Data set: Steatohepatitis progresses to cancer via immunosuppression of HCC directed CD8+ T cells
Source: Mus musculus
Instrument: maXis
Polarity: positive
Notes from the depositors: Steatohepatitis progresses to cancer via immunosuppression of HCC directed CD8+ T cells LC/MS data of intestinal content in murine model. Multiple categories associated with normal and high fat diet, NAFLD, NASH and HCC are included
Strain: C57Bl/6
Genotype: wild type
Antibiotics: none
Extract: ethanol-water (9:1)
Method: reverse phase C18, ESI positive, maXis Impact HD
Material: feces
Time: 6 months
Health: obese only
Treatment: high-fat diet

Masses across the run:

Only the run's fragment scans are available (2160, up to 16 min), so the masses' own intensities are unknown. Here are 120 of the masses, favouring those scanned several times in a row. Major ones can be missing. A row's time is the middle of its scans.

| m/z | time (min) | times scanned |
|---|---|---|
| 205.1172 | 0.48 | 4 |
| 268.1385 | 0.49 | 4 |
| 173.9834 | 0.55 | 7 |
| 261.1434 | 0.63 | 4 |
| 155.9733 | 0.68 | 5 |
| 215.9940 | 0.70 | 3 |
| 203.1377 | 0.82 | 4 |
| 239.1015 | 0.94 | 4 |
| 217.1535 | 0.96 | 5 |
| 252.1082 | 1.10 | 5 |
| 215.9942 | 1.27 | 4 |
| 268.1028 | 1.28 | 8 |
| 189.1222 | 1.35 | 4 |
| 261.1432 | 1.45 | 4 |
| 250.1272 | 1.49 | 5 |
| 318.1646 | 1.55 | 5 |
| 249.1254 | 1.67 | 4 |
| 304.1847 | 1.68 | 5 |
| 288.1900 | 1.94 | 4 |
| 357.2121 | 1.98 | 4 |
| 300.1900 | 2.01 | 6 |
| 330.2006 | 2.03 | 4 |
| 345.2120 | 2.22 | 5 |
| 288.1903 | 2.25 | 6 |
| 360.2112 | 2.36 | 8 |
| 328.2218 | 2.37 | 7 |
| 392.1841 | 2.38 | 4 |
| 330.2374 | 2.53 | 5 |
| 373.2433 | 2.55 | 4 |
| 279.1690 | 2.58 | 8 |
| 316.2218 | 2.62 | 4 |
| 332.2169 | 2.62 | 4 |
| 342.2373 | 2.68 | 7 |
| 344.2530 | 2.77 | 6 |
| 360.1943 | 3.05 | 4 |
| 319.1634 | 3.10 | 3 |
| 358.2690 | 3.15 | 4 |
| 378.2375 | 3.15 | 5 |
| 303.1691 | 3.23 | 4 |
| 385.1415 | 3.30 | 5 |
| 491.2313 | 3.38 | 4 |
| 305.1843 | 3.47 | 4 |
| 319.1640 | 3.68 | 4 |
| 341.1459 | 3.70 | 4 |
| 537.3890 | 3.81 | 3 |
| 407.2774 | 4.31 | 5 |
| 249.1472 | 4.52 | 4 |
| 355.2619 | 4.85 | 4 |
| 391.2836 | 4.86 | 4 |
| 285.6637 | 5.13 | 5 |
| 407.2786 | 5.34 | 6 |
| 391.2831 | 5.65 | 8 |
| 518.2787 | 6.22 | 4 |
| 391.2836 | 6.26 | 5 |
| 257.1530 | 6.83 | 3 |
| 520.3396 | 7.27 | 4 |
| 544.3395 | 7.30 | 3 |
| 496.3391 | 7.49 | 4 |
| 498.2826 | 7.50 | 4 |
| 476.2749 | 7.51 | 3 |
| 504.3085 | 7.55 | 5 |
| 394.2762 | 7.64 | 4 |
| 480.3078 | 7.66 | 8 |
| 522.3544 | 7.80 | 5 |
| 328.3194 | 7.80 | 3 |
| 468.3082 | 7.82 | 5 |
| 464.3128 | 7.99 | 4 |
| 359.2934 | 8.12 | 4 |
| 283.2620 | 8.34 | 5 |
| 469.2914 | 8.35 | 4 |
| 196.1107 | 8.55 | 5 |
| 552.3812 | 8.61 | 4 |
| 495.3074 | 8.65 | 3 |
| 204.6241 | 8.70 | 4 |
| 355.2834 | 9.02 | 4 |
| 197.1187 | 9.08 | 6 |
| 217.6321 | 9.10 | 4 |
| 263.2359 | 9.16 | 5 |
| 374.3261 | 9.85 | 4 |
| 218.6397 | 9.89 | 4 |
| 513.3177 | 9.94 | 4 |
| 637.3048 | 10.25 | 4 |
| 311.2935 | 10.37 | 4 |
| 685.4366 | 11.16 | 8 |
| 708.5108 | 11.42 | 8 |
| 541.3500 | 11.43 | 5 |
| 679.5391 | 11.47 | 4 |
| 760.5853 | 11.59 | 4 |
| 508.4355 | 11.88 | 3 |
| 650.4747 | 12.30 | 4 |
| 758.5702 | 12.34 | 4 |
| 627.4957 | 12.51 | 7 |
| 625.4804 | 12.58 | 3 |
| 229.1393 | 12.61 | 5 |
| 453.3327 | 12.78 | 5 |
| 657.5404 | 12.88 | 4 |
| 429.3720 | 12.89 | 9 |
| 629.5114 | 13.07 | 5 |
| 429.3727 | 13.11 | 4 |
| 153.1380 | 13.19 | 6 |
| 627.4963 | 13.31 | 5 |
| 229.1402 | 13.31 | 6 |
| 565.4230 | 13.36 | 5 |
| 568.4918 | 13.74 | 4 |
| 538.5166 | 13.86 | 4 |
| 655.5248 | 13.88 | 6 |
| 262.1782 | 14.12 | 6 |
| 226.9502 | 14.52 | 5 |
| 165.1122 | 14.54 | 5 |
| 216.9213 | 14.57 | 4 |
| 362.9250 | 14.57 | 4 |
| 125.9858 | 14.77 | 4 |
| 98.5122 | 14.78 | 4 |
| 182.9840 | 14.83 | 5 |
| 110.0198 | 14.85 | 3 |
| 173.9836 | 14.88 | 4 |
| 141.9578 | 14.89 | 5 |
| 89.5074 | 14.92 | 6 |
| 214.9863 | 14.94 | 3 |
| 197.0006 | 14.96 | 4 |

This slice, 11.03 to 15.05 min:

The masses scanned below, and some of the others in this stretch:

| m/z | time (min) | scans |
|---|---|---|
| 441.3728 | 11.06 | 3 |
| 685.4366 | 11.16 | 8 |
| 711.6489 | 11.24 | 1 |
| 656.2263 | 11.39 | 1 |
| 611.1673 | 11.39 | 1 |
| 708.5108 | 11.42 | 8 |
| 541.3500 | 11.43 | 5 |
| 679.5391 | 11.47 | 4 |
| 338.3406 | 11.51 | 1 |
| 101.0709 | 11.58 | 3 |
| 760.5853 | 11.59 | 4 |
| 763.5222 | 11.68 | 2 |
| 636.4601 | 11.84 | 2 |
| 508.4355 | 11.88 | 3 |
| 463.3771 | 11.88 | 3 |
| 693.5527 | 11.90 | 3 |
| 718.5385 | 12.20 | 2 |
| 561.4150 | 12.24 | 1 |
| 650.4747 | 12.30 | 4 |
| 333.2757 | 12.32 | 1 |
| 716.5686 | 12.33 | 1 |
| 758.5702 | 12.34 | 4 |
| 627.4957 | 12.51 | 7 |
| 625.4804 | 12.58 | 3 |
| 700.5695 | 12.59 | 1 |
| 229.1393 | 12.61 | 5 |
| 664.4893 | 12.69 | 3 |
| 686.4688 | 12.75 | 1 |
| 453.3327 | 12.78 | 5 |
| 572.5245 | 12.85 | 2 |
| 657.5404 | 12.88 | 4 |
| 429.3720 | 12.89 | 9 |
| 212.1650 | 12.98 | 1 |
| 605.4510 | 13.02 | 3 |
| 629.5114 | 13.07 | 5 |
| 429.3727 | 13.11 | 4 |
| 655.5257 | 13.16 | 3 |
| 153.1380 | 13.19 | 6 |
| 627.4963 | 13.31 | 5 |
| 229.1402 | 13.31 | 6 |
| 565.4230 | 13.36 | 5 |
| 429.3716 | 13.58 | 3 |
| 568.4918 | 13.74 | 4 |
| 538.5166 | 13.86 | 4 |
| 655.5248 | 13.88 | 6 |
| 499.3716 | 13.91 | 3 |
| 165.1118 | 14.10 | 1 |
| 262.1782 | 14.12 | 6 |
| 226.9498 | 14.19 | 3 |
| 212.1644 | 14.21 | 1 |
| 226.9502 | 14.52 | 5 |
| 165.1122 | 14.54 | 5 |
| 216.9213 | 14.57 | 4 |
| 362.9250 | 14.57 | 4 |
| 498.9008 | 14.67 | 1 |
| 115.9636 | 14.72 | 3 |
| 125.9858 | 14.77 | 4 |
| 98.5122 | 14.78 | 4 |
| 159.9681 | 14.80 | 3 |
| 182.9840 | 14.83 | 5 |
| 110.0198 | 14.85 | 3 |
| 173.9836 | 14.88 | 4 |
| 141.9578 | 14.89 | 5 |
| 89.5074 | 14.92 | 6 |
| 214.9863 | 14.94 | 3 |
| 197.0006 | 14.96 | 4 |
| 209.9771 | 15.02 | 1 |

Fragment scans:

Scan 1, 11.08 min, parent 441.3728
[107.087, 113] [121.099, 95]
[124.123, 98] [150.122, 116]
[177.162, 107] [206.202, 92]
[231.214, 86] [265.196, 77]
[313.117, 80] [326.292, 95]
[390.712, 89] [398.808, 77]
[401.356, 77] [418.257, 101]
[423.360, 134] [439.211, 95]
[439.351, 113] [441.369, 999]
Best ion formula, uncertain: C30H49O2+.

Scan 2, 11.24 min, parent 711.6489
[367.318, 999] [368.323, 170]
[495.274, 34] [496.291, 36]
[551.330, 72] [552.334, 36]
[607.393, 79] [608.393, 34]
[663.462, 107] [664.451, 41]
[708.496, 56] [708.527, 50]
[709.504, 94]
Best ion formula, uncertain: C42H88NaO6+. This scan alone may not settle the call. Estimated probability 0.76.

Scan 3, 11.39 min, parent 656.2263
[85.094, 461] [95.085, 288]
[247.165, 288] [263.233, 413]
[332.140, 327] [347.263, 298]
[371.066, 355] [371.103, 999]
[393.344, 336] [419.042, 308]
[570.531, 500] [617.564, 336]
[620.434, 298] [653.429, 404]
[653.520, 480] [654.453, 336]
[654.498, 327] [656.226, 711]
Fragments with one fitting formula: 95.085 C7H11+.

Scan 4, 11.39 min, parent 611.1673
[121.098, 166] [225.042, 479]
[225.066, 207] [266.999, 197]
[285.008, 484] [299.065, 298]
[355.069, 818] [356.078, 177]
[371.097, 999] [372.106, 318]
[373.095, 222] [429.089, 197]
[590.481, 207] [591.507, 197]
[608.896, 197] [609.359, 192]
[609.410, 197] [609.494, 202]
Best ion formula, uncertain: C21H28N10O10P+. This spectrum alone may not be enough to confirm it. Estimated probability 0.56.
Fragment ions: 121.098 = C4H13N2O2+

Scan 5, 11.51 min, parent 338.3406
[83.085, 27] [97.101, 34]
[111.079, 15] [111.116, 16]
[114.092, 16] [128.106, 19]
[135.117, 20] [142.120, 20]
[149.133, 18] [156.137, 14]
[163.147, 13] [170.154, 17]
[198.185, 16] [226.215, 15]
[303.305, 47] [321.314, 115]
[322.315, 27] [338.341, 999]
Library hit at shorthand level: FA 22:1 amide | C22H43NO | [M+H]+. The chain is known only by its carbons and double bonds. (fatty acid amide).
Fragment ions: 83.085 = C6H11+; 97.101 = C7H13+; 111.079 = C7H11O+; 111.116 = C8H15+; 114.092 = C6H12NO+; 128.106 = C7H14NO+; 135.117 = C10H15+; 149.133 = C11H17+; 156.137 = C9H18NO+; 163.147 = C12H19+; 170.154 = C10H20NO+; 198.185 = C12H24NO+; 226.215 = C14H28NO+; 303.305 = C22H39+ (loss of H2O + NH3); 321.314 = C22H41O+ (loss of NH3); 338.341 = C22H44NO+ (precursor)

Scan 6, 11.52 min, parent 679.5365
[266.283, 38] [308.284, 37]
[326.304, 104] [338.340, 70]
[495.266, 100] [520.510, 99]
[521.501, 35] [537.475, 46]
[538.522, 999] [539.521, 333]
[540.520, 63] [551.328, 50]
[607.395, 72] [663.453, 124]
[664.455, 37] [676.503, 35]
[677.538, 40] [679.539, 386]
Probably PE-Cer 34:0;O3, C36H75N2O7P, as [M+H]+. Estimated probability 0.72.
Fragment ions: 326.304 = C20H40NO2+; 338.340 = C22H44NO+; 520.510 = C34H66NO2+; 679.539 = C36H76N2O7P+ (precursor)

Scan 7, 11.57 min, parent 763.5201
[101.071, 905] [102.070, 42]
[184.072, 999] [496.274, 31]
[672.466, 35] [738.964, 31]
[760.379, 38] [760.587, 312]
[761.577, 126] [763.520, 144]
Tentatively the lipid PS 33:2 (C39H72NO10P, [M+NH4]+). This scan alone may not settle the call. Estimated probability 0.52.
Fragment ions: 101.071 = C4H9N2O+; 184.072 = C5H15NO4P+; 763.520 = C39H76N2O10P+ (precursor)

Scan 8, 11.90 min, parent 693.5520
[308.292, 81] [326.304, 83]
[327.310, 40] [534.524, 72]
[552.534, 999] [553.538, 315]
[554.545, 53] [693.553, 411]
Lipid PE-Cer 35:0;O3 (C37H77N2O7P, [M+H]+); chains and positions are not fixed. Estimated probability 0.90.
Fragment ions: 308.292 = C20H38NO+; 326.304 = C20H40NO2+; 534.524 = C35H68NO2+; 552.534 = C35H70NO3+; 554.545 = C35H72NO3+; 693.553 = C37H78N2O7P+ (precursor)

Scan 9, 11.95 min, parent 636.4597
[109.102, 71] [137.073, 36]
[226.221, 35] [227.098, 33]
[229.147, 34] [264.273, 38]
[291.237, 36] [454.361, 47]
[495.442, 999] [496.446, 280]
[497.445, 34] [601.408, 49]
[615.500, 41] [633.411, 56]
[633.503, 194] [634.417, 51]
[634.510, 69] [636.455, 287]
PE 28:0, C33H66NO8P, [M+H]+; phosphatidylethanolamine by its class-specific fragments. Sum composition; the individual chains are not resolved.
Fragment ions: 454.361 = C23H53NO5P+; 495.442 = C31H59O4+; 636.455 = C33H67NO8P+ (precursor)

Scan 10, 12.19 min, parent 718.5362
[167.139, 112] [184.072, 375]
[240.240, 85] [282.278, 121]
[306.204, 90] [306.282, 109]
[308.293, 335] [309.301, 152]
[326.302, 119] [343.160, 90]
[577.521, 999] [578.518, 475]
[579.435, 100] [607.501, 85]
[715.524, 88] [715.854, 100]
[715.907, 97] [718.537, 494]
Composition C39H77NO8P+; not identified further. Estimated probability 1.00. Likely class: Glycerophospholipids.
Fragment ions: 184.072 = C5H15NO4P+; 282.278 = C18H36NO+; 306.204 = C18H28NO3+; 308.293 = C20H38NO+; 326.302 = C20H40NO2+; 577.521 = C37H69O4+; 579.435 = C31H64O7P+; 607.501 = C34H72O6P+; 718.537 = C39H77NO8P+ (precursor)

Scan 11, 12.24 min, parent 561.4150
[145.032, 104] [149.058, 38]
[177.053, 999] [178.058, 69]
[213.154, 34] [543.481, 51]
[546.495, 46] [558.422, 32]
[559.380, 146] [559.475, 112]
Ion C34H57O6+, likely [M+H]+ of C34H56O6; structure open. Estimated probability 0.73. Likely class: Cinnamic acids and derivatives.
Fragment ions: 177.053 = C10H9O3+

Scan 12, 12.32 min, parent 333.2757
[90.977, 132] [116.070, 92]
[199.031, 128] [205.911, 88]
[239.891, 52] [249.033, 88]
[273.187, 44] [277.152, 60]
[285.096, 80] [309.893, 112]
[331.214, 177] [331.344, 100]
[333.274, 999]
Composition C20H38NaO2+; not identified further. This ion alone may not settle the call.

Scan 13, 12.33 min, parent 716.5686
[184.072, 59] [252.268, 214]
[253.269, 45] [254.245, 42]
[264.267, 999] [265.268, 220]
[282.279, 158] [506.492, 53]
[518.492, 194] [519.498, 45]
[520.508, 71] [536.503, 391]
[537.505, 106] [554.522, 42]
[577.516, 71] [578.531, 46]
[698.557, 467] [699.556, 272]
Ion C40H78NO9+, likely [M+H]+ of C40H77NO9; structure open. Estimated probability 0.97. Likely class: Sphingolipids.
Fragment ions: 252.268 = C17H34N+; 254.245 = C16H32NO+; 264.267 = C18H34N+; 282.279 = C18H36NO+; 506.492 = C33H64NO2+; 518.492 = C34H64NO2+; 520.508 = C34H66NO2+; 536.503 = C34H66NO3+; 577.516 = C37H69O4+; 698.557 = C40H76NO8+ (loss of H2O)

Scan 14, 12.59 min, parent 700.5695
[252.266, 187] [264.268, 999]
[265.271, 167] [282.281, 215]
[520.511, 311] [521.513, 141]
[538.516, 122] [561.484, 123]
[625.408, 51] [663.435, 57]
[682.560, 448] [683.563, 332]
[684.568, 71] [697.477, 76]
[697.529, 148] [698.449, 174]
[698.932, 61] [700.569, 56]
[M+H]+ of HexCer 18:1;O2/16:0, C40H77NO8 (rule-based lipid annotation). Double-bond positions are not determined.
Fragment ions: 252.266 = C17H34N+; 264.268 = C18H34N+; 538.516 = C34H68NO3+; 682.560 = C40H76NO7+ (loss of H2O); 700.569 = C40H78NO8+ (precursor)

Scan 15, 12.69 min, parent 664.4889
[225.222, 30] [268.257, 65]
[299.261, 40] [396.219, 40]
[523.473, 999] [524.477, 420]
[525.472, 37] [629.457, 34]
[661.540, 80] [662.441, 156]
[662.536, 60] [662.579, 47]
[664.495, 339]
PE 30:0, C35H70NO8P, [M+H]+; phosphatidylethanolamine by its class-specific fragments.
Fragment ions: 523.473 = C33H63O4+; 664.495 = C35H71NO8P+ (precursor)

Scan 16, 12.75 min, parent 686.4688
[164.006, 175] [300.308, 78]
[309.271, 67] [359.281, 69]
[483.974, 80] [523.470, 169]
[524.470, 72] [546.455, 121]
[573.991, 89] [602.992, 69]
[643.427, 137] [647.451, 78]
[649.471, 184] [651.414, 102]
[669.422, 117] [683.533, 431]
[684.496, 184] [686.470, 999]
Elutes with scan 15, and the two masses fit one molecule, C35H70NO8P, as [M+H]+ there and [M+Na]+ here. So this ion is probably C35H70NNaO8P+.

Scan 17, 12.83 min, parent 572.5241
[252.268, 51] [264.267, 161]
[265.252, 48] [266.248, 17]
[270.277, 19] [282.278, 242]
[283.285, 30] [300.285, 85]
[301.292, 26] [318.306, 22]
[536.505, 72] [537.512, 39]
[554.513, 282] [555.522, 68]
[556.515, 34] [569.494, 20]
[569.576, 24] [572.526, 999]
Ion C34H70NO5+, likely [M+H]+ of C34H69NO5; structure open. Estimated probability 0.97.
Fragment ions: 252.268 = C17H34N+; 264.267 = C18H34N+; 265.252 = C18H33O+; 266.248 = C17H32NO+; 270.277 = C17H36NO+; 282.278 = C18H36NO+; 536.505 = C34H66NO3+ (loss of 2 H2O); 554.513 = C34H68NO4+ (loss of H2O); 572.526 = C34H70NO5+ (precursor)

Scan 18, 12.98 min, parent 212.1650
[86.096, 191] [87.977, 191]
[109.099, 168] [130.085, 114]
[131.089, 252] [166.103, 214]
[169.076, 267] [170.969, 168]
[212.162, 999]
Best ion formula, uncertain: C12H22NO2+. This scan alone may not settle the call.

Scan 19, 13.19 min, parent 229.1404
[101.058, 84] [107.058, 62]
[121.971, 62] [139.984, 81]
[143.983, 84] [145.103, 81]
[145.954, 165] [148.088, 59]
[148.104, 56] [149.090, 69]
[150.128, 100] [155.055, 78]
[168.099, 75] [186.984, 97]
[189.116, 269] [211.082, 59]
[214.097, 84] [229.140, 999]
Unassigned.

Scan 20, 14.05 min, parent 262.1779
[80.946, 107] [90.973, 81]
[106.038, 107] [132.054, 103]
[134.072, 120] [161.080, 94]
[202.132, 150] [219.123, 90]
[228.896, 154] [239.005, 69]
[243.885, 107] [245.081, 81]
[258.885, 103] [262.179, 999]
Best ion formula, uncertain: C16H24NO2+. This scan alone may not settle the call.

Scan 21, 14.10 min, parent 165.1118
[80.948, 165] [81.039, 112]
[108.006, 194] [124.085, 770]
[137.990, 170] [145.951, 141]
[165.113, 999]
Best ion formula, uncertain: C8H13N4+. This scan alone may not settle the call.

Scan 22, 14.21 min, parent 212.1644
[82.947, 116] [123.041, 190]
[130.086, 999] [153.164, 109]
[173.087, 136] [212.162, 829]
Ion C12H22NO2+, likely [M+H]+ of C12H21NO2; structure open. Estimated probability 0.91.
Fragment ions: 130.086 = C6H12NO2+ (loss of C6H10); 153.164 = C11H21+ (loss of CHNO2); 212.162 = C12H22NO2+ (precursor)

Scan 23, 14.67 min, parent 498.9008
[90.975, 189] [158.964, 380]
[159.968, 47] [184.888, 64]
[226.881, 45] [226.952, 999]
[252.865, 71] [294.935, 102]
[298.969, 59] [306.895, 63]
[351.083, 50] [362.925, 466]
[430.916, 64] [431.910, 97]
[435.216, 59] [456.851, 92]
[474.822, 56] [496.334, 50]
Likely salt cluster ion. Estimated probability 0.80.

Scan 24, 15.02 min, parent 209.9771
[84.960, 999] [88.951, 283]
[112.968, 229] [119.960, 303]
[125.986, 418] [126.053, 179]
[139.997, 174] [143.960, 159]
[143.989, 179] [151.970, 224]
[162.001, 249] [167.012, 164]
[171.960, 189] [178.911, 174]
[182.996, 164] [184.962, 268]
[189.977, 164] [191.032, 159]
Not annotated.

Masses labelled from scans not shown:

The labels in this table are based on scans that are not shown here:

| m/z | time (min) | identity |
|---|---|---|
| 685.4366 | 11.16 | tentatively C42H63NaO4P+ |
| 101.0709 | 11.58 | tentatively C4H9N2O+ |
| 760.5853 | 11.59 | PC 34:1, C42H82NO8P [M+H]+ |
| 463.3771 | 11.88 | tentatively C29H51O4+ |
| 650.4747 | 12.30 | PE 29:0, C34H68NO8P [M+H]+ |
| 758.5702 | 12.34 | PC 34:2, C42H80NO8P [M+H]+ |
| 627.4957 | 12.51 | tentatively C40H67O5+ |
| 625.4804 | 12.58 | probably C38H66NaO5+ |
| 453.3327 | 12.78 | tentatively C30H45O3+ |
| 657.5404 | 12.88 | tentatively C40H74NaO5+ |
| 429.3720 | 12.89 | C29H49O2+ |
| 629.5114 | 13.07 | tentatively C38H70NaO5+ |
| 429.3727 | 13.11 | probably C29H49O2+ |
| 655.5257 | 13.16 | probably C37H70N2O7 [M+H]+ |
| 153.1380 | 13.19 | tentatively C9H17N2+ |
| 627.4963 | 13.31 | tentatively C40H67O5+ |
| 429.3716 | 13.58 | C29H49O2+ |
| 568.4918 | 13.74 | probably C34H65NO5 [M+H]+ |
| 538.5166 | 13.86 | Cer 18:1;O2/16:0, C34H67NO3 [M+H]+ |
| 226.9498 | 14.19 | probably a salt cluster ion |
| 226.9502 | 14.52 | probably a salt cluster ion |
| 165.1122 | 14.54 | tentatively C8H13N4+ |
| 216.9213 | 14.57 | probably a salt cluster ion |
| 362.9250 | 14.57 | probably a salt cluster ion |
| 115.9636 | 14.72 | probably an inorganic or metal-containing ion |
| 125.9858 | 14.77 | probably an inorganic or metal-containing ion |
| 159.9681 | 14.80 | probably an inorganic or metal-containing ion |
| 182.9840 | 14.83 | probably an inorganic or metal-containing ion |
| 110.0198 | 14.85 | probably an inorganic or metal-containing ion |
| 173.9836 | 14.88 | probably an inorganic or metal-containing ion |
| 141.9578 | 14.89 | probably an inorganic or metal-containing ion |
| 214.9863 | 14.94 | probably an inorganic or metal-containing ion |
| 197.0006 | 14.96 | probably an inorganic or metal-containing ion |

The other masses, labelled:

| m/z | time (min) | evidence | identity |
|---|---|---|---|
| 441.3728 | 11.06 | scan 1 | tentatively C30H49O2+ |
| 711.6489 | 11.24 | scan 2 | tentatively C42H88NaO6+ |
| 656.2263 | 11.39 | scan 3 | unassigned |
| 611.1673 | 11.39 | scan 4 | tentatively C21H28N10O10P+ |
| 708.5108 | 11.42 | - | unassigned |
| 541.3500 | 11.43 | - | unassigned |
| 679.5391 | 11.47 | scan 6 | likely PE-Cer 34:0;O3, C36H75N2O7P [M+H]+ |
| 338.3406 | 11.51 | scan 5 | putatively FA 22:1 amide, C22H43NO [M+H]+, usually a lab contaminant |
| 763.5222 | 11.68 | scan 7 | tentatively PS 33:2, C39H72NO10P [M+NH4]+ |
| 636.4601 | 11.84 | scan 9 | PE 28:0, C33H66NO8P [M+H]+ |
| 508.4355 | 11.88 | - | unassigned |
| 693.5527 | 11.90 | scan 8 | PE-Cer 35:0;O3, C37H77N2O7P [M+H]+ |
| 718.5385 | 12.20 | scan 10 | C39H77NO8P+ |
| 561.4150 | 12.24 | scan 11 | probably C34H56O6 [M+H]+ |
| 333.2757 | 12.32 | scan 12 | probably C20H38NaO2+ |
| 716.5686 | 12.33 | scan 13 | probably C40H77NO9 [M+H]+ |
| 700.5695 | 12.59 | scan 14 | HexCer 18:1;O2/16:0, C40H77NO8 [M+H]+ |
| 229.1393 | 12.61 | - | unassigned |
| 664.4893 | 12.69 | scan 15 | PE 30:0, C35H70NO8P [M+H]+ |
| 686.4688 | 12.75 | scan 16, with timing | probably [M+Na]+ of the molecule that gives 664.4893 (PE 30:0) |
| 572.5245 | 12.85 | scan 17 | probably C34H69NO5 [M+H]+ |
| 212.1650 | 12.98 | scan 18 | tentatively C12H22NO2+ |
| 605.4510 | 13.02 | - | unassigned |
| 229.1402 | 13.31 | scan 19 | unassigned |
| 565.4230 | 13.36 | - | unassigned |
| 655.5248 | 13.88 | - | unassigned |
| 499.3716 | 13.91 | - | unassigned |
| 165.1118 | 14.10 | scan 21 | tentatively C8H13N4+ |
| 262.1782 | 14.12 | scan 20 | tentatively C16H24NO2+ |
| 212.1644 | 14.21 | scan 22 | probably C12H21NO2 [M+H]+ |
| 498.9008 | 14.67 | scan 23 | probably a salt cluster ion |
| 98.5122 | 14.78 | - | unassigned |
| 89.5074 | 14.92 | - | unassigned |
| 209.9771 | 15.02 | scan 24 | unassigned |

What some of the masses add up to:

- At 12.69 min, 2 masses probably come from one molecule, PE 30:0 (C35H70NO8P): 664.4893 [M+H]+ and 686.4688 [M+Na]+.